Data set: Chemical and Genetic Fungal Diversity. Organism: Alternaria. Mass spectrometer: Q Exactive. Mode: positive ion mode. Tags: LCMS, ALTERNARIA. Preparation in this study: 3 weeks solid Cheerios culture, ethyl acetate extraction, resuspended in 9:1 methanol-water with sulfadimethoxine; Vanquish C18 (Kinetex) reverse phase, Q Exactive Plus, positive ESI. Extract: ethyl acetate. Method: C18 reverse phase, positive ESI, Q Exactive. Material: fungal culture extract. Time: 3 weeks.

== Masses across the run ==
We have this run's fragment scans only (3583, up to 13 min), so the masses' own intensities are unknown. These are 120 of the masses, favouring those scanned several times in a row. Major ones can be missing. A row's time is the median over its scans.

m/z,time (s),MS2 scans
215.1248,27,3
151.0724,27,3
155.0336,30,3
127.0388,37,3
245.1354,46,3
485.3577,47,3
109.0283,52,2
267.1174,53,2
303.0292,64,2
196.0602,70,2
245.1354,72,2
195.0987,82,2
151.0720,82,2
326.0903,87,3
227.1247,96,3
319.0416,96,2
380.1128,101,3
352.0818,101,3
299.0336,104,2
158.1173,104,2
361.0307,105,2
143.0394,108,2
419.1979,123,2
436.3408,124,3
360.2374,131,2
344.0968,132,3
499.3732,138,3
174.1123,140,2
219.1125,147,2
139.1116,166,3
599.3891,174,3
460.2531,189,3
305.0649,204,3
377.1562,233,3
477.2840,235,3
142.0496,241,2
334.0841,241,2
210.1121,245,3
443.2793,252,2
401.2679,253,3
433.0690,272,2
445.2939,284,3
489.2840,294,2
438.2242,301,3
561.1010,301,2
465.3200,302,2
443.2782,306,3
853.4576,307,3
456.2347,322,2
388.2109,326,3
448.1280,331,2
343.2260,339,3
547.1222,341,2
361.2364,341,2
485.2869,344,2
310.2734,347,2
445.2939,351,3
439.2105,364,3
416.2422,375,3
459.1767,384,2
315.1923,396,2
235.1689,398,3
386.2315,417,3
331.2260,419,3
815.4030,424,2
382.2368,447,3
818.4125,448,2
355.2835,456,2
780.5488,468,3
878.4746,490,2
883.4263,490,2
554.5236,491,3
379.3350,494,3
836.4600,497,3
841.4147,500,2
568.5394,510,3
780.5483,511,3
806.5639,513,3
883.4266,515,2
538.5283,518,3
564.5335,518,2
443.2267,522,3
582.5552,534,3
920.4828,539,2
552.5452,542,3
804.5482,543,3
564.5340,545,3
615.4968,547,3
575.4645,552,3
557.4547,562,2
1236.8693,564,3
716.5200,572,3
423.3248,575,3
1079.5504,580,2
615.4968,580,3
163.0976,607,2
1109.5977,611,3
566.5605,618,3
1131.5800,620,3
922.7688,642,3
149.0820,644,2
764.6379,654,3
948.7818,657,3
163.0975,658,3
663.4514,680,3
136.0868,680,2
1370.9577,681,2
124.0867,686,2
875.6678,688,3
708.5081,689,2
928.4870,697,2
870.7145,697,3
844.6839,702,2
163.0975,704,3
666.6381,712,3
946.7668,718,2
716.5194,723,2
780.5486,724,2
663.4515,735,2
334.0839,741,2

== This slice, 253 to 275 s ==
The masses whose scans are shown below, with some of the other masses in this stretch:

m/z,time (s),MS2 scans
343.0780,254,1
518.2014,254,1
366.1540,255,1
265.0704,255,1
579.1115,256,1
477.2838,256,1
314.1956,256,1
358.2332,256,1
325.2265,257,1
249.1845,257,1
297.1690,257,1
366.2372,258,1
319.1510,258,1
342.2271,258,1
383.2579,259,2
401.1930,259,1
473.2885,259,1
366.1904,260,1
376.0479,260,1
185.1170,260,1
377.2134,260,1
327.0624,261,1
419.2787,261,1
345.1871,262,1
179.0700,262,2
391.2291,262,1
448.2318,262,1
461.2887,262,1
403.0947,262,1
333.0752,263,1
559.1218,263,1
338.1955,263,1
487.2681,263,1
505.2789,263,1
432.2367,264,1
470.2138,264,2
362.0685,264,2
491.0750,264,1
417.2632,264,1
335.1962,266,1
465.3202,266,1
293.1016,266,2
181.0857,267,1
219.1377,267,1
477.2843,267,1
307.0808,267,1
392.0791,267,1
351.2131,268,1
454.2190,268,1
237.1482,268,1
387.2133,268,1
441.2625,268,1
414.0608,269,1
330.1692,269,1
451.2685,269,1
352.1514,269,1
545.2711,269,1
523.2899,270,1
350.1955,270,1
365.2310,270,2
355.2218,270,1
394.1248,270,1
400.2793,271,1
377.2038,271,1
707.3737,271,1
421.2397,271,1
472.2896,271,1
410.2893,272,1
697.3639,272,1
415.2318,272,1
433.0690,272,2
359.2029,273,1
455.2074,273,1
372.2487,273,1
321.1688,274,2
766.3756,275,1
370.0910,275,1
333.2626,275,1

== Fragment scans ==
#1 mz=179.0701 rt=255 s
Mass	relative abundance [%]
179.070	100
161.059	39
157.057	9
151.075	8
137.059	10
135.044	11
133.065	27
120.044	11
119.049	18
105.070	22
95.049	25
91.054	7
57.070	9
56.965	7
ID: The ion is C10H11O3+.
Peak formulas, by exact mass:
91.054 = C7H7+
95.049 = C6H7O+
105.070 = C8H9+
119.049 = C8H7O+
133.065 = C9H9O+
135.044 = C8H7O2+
137.059 = C8H9O2+
151.075 = C9H11O2+
161.059 = C10H9O2+
179.070 = C10H11O3+ precursor

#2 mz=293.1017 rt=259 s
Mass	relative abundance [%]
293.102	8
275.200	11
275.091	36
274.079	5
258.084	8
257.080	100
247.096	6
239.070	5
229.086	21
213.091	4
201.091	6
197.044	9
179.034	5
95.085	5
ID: Level 3: C15H16O6 | [M+H]+ | Altenuene or isomer | C12=CC(O)C(O)CC1(C)OC(=O)c1c(O)cc(OC)cc12.
Peak formulas, by exact mass:
213.091 = C14H13O2+
229.086 = C14H13O3+
239.070 = C15H11O3+
247.096 = C14H15O4+
257.080 = C15H13O4+
275.091 = C15H15O5+
293.102 = C15H17O6+ precursor

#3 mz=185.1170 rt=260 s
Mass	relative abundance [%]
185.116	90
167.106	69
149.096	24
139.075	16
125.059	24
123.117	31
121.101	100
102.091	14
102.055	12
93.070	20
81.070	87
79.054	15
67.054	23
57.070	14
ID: Likely formula C10H16O3 ([M+H]+, ion C10H17O3+).
Peak formulas, by exact mass:
57.070 = C4H9+
67.054 = C5H7+
79.054 = C6H7+
81.070 = C6H9+
93.070 = C7H9+
123.117 = C9H15+
125.059 = C7H9O2+
139.075 = C8H11O2+
149.096 = C10H13O+
167.106 = C10H15O2+
185.116 = C10H17O3+ precursor

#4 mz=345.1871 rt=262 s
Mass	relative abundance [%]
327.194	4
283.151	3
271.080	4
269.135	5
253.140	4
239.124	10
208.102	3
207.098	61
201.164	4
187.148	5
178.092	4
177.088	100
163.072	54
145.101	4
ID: Tentative composition C13H25N6O5+. Another ion of the same compound would help confirm this.
Peak formulas, by exact mass:
163.072 = C6H7N6+
177.088 = C7H9N6+
239.124 = C9H15N6O2+
269.135 = C10H17N6O3+

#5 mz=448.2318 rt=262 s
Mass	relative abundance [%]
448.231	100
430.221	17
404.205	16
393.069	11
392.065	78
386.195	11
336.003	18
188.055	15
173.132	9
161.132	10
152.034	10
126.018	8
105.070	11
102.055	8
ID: Tentative composition C24H34NO7+.

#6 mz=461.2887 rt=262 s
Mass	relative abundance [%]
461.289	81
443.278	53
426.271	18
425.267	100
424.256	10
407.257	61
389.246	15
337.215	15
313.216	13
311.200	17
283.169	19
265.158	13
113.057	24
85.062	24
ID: Likely formula C27H40O6 ([M+H]+, ion C27H41O6+).
Peak formulas, by exact mass:
283.169 = C19H23O2+
311.200 = C21H27O2+
313.216 = C21H29O2+
389.246 = C27H33O2+
407.257 = C27H35O3+
425.267 = C27H37O4+
443.278 = C27H39O5+
461.289 = C27H41O6+ precursor

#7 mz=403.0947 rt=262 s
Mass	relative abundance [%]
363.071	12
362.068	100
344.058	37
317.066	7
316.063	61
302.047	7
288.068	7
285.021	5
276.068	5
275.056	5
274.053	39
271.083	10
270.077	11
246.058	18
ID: Reads as iron adduct ion (FeC18H23N2O5+).

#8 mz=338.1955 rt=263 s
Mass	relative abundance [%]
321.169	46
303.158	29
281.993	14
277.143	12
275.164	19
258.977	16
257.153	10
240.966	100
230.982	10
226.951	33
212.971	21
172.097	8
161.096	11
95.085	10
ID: Likely formula C18H24O5 ([M+NH4]+, ion C18H28NO5+).

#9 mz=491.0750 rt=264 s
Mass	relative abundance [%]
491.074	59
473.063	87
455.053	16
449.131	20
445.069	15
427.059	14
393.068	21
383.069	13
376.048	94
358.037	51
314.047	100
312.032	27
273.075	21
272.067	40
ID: Precursor loses CH2O2 to 445.069, CH2O2 + H2O to 427.059. Tentative formulas, best first: C21H19N2O10S+, score 0.12. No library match.

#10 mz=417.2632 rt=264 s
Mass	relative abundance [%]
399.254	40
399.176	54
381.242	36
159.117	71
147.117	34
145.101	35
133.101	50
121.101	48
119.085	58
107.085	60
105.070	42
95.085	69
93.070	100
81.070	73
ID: Likely formula C25H36O5 ([M+H]+, ion C25H37O5+).
Peak formulas, by exact mass:
81.070 = C6H9+
93.070 = C7H9+
95.085 = C7H11+
105.070 = C8H9+
107.085 = C8H11+
119.085 = C9H11+
133.101 = C10H13+
145.101 = C11H13+
147.117 = C11H15+
159.117 = C12H15+
381.242 = C25H33O3+

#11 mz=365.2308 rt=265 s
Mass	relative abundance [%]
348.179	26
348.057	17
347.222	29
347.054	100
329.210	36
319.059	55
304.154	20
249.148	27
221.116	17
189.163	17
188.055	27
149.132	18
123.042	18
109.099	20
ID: Tentative composition C21H33O5+. This scan alone may not settle the call.

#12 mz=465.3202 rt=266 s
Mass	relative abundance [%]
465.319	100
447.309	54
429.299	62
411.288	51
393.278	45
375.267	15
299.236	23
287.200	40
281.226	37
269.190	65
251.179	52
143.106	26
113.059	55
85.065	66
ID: The ion is C27H45O6+.
Peak formulas, by exact mass:
85.065 = C5H9O+
113.059 = C6H9O2+
143.106 = C8H15O2+
251.179 = C19H23+
287.200 = C19H27O2+
299.236 = C21H31O+
375.267 = C27H35O+
393.278 = C27H37O2+
411.288 = C27H39O3+
429.299 = C27H41O4+
447.309 = C27H43O5+
465.319 = C27H45O6+ precursor

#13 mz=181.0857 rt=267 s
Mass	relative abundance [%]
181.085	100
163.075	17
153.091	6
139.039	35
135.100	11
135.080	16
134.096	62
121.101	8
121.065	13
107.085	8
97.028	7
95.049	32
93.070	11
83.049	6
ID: Likely formula C10H12O3 ([M+H]+, ion C10H13O3+).
Peak formulas, by exact mass:
83.049 = C5H7O+
93.070 = C7H9+
95.049 = C6H7O+
97.028 = C5H5O2+
107.085 = C8H11+
121.065 = C8H9O+
135.080 = C9H11O+
139.039 = C7H7O3+
153.091 = C9H13O2+
163.075 = C10H11O2+
181.085 = C10H13O3+ precursor

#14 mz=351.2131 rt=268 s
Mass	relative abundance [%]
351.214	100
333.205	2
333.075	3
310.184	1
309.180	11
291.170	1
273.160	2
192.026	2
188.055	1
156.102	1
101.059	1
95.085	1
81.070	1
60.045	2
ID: Tentative composition C18H32NaO5+.

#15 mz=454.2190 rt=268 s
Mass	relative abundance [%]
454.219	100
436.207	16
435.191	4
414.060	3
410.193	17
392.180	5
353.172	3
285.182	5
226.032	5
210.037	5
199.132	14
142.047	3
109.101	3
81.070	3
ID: Likely formula C24H33NO6 ([M+Na]+, ion C24H33NNaO6+).
Peak formulas, by exact mass:
81.070 = C6H9+
109.101 = C8H13+
142.047 = C4H9NNaO3+
199.132 = C11H19O3+
210.037 = C7H9NNaO5+
226.032 = C7H9NNaO6+
285.182 = C17H26NaO2+
353.172 = C20H26NaO4+
410.193 = C22H29NNaO5+
436.207 = C24H31NNaO5+
454.219 = C24H33NNaO6+ precursor

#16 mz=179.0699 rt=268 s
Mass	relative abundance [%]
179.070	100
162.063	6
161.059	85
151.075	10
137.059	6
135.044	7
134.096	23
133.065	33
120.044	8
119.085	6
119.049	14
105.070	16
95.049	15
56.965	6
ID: Likely formula C10H10O3 ([M+H]+, ion C10H11O3+).
Peak formulas, by exact mass:
95.049 = C6H7O+
105.070 = C8H9+
119.049 = C8H7O+
133.065 = C9H9O+
135.044 = C8H7O2+
137.059 = C8H9O2+
151.075 = C9H11O2+
161.059 = C10H9O2+
179.070 = C10H11O3+ precursor

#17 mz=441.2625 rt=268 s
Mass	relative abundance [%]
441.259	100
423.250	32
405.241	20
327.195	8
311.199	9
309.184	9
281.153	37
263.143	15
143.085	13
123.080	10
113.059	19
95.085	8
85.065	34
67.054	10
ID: Precursor loses 2 H2O to 405.241. By mass alone: 143.085 C11H11+, 123.080 C8H11O+, 113.059 C6H9O2+, 95.085 C7H11+, 85.065 C5H9O+, 67.054 C5H7+. No formula scored well. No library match.

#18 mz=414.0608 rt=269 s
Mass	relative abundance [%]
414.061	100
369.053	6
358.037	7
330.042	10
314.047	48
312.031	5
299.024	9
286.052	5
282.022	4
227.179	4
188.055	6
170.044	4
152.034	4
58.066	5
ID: Likely formula C18H17NO7S ([M+Na]+, ion C18H17NNaO7S+). Another ion of the same compound would help confirm this.
Peak formulas, by exact mass:
152.034 = C7H6NO3+
170.044 = C7H8NO4+
188.055 = C7H10NO5+
282.022 = C15H8NO3S+
286.052 = C15H12NO3S+
299.024 = C15H9NO4S+•
312.031 = C16H10NO4S+
314.047 = C16H12NO4S+
330.042 = C16H12NO5S+
358.037 = C17H12NO6S+
414.061 = C18H17NNaO7S+ precursor

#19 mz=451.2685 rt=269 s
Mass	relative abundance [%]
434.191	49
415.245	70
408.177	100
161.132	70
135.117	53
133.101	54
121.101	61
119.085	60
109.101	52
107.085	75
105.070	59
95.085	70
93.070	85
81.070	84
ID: Likely formula C25H38O7 ([M+H]+, ion C25H39O7+).
Peak formulas, by exact mass:
81.070 = C6H9+
93.070 = C7H9+
95.085 = C7H11+
105.070 = C8H9+
107.085 = C8H11+
109.101 = C8H13+
119.085 = C9H11+
133.101 = C10H13+
135.117 = C10H15+
161.132 = C12H17+

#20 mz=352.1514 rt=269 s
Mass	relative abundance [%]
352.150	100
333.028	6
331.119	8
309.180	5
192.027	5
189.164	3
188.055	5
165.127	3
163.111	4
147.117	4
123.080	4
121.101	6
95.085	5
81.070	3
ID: Likely formula C19H23NO4 ([M+Na]+, ion C19H23NNaO4+). Another ion of the same compound would help confirm this.
Peak formulas, by exact mass:
81.070 = C6H9+
95.085 = C7H11+
123.080 = C8H11O+
147.117 = C11H15+
163.111 = C11H15O+
165.127 = C11H17O+
189.164 = C14H21+
192.027 = C7H7NNaO4+
352.150 = C19H23NNaO4+ precursor

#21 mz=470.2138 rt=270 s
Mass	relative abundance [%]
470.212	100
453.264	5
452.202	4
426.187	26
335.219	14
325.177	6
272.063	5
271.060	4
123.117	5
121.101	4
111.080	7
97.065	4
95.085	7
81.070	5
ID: Tentative composition C24H33NNaO7+.
Peak formulas, by exact mass:
81.070 = C6H9+
95.085 = C7H11+
97.065 = C6H9O+
111.080 = C7H11O+
123.117 = C9H15+
271.060 = C15H11O5+
325.177 = C19H26NaO3+
426.187 = C22H29NNaO6+
470.212 = C24H33NNaO7+ precursor

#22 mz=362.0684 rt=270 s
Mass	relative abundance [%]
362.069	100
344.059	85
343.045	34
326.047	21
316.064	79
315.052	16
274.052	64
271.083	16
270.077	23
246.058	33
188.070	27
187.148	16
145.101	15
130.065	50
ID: Likely formula C17H15NO6S ([M+H]+, ion C17H16NO6S+). This scan alone may not settle the call.
Peak formulas, by exact mass:
130.065 = C9H8N+
145.101 = C11H13+
188.070 = C11H10NO2+
246.058 = C13H12NO2S+
271.083 = C15H13NO4+•
274.052 = C14H12NO3S+
316.064 = C16H14NO4S+
326.047 = C17H12NO4S+
344.059 = C17H14NO5S+
362.069 = C17H16NO6S+ precursor

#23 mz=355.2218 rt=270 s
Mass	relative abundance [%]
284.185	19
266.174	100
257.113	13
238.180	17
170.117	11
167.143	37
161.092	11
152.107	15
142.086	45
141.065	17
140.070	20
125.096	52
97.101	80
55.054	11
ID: Likely formula C18H30N2O5 ([M+H]+, ion C18H31N2O5+).
Peak formulas, by exact mass:
55.054 = C4H7+
97.101 = C7H13+
125.096 = C8H13O+
140.070 = C7H10NO2+
141.065 = C6H9N2O2+
142.086 = C7H12NO2+
152.107 = C9H14NO+
161.092 = C6H13N2O3+
167.143 = C11H19O+
170.117 = C9H16NO2+
238.180 = C14H24NO2+
257.113 = C11H17N2O5+
266.174 = C15H24NO3+
284.185 = C15H26NO4+
Candidates for C18H30N2O5 [M+H]+, with the chance of each:
CCC(C)C1OC(=O)C(C)NC(=O)CN(C)C(=O)C(C)(C)C(=O)C1C, p=0.20
not listed, p=0.80

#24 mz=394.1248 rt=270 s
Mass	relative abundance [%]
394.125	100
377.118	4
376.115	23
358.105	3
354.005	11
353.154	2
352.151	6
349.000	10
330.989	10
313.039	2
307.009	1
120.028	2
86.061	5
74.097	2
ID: Precursor loses H2O to 376.115, 2 H2O to 358.105. No formula scored well. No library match.

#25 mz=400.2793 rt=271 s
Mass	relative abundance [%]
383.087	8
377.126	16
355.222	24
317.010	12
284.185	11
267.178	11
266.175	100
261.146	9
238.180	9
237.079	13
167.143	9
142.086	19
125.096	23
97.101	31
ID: Precursor loses C2H7N to 355.222. By mass alone: 167.143 C11H19O+, 142.086 C7H12NO2+, 125.096 C8H13O+, 97.101 C7H13+. Tentative formulas, best first: C20H38N3O5+, score 0.12. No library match.

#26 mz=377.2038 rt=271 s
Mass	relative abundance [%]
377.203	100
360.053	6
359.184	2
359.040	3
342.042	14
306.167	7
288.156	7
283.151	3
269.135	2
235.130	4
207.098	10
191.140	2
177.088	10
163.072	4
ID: Comes out with scan 23, and together they fit one molecule, C18H30N2O5, as [M+H]+ there and [M+Na]+ here. That would make the ion C18H30N2NaO5+.
Peak formulas, by exact mass:
163.072 = C8H12NaO2+
177.088 = C9H14NaO2+
191.140 = C11H20NaO+
207.098 = C10H16NaO3+
235.130 = C12H20NaO3+
269.135 = C12H22NaO5+
283.151 = C13H24NaO5+
288.156 = C15H23NNaO3+
306.167 = C15H25NNaO4+
377.203 = C18H30N2NaO5+ precursor

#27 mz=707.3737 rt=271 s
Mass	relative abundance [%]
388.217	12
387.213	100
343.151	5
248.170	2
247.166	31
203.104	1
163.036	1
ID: Tentative formulas, best first: C39H56NaO10+, score 0.15. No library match.

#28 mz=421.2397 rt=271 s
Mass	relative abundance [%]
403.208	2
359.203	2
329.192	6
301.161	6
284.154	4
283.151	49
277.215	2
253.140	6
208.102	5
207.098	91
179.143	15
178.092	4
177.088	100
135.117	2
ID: Likely COCOCN(COC)c1nc(N(COC)COC)nc(N(COC)COC)n1 (C16H32N6O7, [M+H]+).
Peak formulas, by exact mass:
177.088 = C7H9N6+
179.143 = C12H19O+
207.098 = C8H11N6O+
301.161 = C11H21N6O4+
329.192 = C13H25N6O4+
Candidates for C16H32N6O7 [M+H]+, with the chance of each:
COCOCN(COC)c1nc(N(COC)COC)nc(N(COC)COC)n1, p=0.76
not listed, p=0.24

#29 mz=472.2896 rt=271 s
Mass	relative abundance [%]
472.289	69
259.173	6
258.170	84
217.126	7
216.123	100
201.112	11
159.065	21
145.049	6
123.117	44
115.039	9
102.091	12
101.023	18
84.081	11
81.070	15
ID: Tentative composition C24H42NO8+. This scan alone may not settle the call.
Peak formulas, by exact mass:
81.070 = C6H9+
84.081 = C5H10N+
101.023 = C4H5O3+
102.091 = C5H12NO+
115.039 = C5H7O3+
123.117 = C9H15+
145.049 = C6H9O4+
159.065 = C7H11O4+
201.112 = C10H17O4+
216.123 = C10H18NO4+
258.170 = C13H24NO4+
472.289 = C24H42NO8+ precursor

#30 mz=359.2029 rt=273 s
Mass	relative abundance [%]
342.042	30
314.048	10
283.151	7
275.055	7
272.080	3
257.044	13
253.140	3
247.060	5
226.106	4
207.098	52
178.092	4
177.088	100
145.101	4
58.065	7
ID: Tentative composition C14H27N6O5+.
Peak formulas, by exact mass:
58.065 = C3H8N+
177.088 = C7H9N6+
283.151 = C11H19N6O3+

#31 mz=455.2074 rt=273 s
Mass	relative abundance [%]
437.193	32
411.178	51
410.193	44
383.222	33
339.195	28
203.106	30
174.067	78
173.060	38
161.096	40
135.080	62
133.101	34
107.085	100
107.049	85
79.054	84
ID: By mass alone: 135.080 C9H11O+, 133.101 C10H13+, 107.085 C8H11+, 107.049 C7H7O+, 79.054 C6H7+. No formula scored well. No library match.

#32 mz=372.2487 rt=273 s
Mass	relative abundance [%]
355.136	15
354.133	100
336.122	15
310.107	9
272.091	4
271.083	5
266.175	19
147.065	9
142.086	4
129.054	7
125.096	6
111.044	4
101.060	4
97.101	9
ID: Appears at about the same time as scan 23, and together they fit one molecule, C18H30N2O5, as [M+H]+ there and [M+NH4]+ here. The ion is then C18H34N3O5+.

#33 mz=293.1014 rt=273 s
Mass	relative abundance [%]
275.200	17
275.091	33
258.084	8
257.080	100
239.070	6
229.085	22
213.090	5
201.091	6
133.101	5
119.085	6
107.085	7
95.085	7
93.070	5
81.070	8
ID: [M+H]+ of C15H16O6; a weak lead is Altenuene, COc1cc(O)c2c(c1)C1=CC(O)C(O)CC1(C)OC2=O or something close to it.
Peak formulas, by exact mass:
81.070 = C6H9+
93.070 = C7H9+
95.085 = C7H11+
107.085 = C8H11+
119.085 = C9H11+
133.101 = C10H13+
201.091 = C13H13O2+
213.090 = C14H13O2+
229.085 = C14H13O3+
239.070 = C15H11O3+
257.080 = C15H13O4+
275.091 = C15H15O5+
Candidates for C15H16O6 [M+H]+, with the chance of each:
Altenuene, COc1cc(O)c2c(c1)C1=CC(O)C(O)CC1(C)OC2=O, p=0.36
not listed, p=0.64

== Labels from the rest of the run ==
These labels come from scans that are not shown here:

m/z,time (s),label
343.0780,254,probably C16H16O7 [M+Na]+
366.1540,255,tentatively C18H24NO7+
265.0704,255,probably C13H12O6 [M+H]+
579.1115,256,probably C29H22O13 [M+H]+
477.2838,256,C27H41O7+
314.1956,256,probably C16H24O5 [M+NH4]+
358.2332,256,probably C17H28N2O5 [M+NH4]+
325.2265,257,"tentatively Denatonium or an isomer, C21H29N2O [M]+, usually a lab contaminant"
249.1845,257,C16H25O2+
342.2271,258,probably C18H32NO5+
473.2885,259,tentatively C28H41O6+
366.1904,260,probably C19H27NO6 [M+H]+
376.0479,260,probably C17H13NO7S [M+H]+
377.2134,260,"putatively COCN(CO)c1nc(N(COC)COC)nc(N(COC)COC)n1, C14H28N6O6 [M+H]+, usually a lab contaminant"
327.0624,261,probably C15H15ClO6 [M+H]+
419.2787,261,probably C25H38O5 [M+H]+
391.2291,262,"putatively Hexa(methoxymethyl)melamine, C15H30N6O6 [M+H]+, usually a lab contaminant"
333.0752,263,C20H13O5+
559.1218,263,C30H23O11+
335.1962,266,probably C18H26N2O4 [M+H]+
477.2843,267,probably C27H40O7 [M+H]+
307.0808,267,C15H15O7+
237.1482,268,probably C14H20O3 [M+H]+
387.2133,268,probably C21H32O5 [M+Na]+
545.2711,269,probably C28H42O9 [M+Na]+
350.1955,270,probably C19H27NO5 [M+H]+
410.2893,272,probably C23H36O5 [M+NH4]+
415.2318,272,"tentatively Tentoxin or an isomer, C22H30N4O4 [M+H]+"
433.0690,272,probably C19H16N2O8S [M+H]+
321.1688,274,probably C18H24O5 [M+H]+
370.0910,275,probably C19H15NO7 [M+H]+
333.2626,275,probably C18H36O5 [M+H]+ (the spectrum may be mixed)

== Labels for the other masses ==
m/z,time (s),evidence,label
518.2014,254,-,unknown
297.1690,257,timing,probably [M+H]+ of the molecule that gives 314.1956 (C16H24O5)
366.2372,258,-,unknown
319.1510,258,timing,probably [M+Na]+ of the molecule that gives 314.1956 (C16H24O5)
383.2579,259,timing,probably [M+H-2H2O]+ of the molecule that gives 419.2787 (C25H38O5)
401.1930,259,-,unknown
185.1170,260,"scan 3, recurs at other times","probably C10H16O3 [M+H]+ (perhaps background, or a peak's tail)"
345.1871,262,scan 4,tentatively C13H25N6O5+
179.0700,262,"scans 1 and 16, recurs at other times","probably C10H10O3 [M+H]+ (perhaps background, or a peak's tail)"
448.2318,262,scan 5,tentatively C24H34NO7+
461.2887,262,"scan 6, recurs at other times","probably C27H40O6 [M+H]+ (perhaps background, or a peak's tail)"
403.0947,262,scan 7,probably an iron adduct ion
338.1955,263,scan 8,probably C18H24O5 [M+NH4]+
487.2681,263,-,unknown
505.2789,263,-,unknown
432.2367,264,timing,probably [M+H]+ of the molecule that gives 454.2190 (C24H33NO6)
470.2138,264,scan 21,tentatively C24H33NNaO7+
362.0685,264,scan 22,probably C17H15NO6S [M+H]+
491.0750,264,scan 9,unknown
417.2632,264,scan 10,probably C25H36O5 [M+H]+
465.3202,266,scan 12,C27H45O6+
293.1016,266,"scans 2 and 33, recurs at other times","tentatively Altenuene or an isomer, C15H16O6 [M+H]+ (perhaps background, or a peak's tail)"
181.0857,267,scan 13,probably C10H12O3 [M+H]+
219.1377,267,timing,probably [M+H-H2O]+ of the molecule that gives 237.1482 (C14H20O3)
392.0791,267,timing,probably [M+H]+ of the molecule that gives 414.0608 (C18H17NO7S)
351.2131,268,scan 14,tentatively C18H32NaO5+
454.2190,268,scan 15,probably C24H33NO6 [M+Na]+
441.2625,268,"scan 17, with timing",probably [M+H-2H2O]+ of the molecule that gives 477.2843 (C27H40O7)
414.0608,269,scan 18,probably C18H17NO7S [M+Na]+
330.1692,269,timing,probably [M+H]+ of the molecule that gives 352.1514 (C19H23NO4)
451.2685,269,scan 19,probably C25H38O7 [M+H]+
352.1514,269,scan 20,probably C19H23NO4 [M+Na]+
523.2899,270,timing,probably [M+H]+ of the molecule that gives 545.2711 (C28H42O9)
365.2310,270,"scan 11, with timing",probably [M+H]+ of the molecule that gives 387.2133 (C21H32O5)
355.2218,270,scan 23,probably C18H30N2O5 [M+H]+
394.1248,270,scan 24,unknown
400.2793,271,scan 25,unknown
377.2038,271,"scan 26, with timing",probably [M+Na]+ of the molecule that gives 355.2218 (C18H30N2O5)
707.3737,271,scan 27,unknown
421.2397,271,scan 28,"likely COCOCN(COC)c1nc(N(COC)COC)nc(N(COC)COC)n1, C16H32N6O7 [M+H]+, usually a lab contaminant"
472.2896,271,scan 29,tentatively C24H42NO8+
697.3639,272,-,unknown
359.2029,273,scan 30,tentatively C14H27N6O5+
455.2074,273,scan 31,unknown
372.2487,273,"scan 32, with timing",probably [M+NH4]+ of the molecule that gives 355.2218 (C18H30N2O5)
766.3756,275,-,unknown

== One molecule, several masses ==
- At 256 s, 3 masses probably come from one molecule, C16H24O5: 314.1956 [M+NH4]+, 297.1690 [M+H]+ and 319.1510 [M+Na]+.
- At 261 s, 2 masses probably come from one molecule, C25H38O5: 419.2787 [M+H]+ and 383.2579 [M+H-2H2O]+.
- At 267 s, 2 masses probably come from one molecule, C27H40O7: 477.2843 [M+H]+ and 441.2625 [M+H-2H2O]+.
- At 268 s, 2 masses probably come from one molecule, C24H33NO6: 454.2190 [M+Na]+ and 432.2367 [M+H]+.
- At 268 s, 2 masses probably come from one molecule, C14H20O3: 237.1482 [M+H]+ and 219.1377 [M+H-H2O]+.
- At 268 s, 2 masses probably come from one molecule, C21H32O5: 387.2133 [M+Na]+ and 365.2310 [M+H]+.
- At 269 s, 2 masses probably come from one molecule, C18H17NO7S: 414.0608 [M+Na]+ and 392.0791 [M+H]+.
- At 269 s, 2 masses probably come from one molecule, C19H23NO4: 352.1514 [M+Na]+ and 330.1692 [M+H]+.
- At 269 s, 2 masses probably come from one molecule, C28H42O9: 545.2711 [M+Na]+ and 523.2899 [M+H]+.
- At 270 s, 3 masses probably come from one molecule, C18H30N2O5: 355.2218 [M+H]+, 377.2038 [M+Na]+ and 372.2487 [M+NH4]+.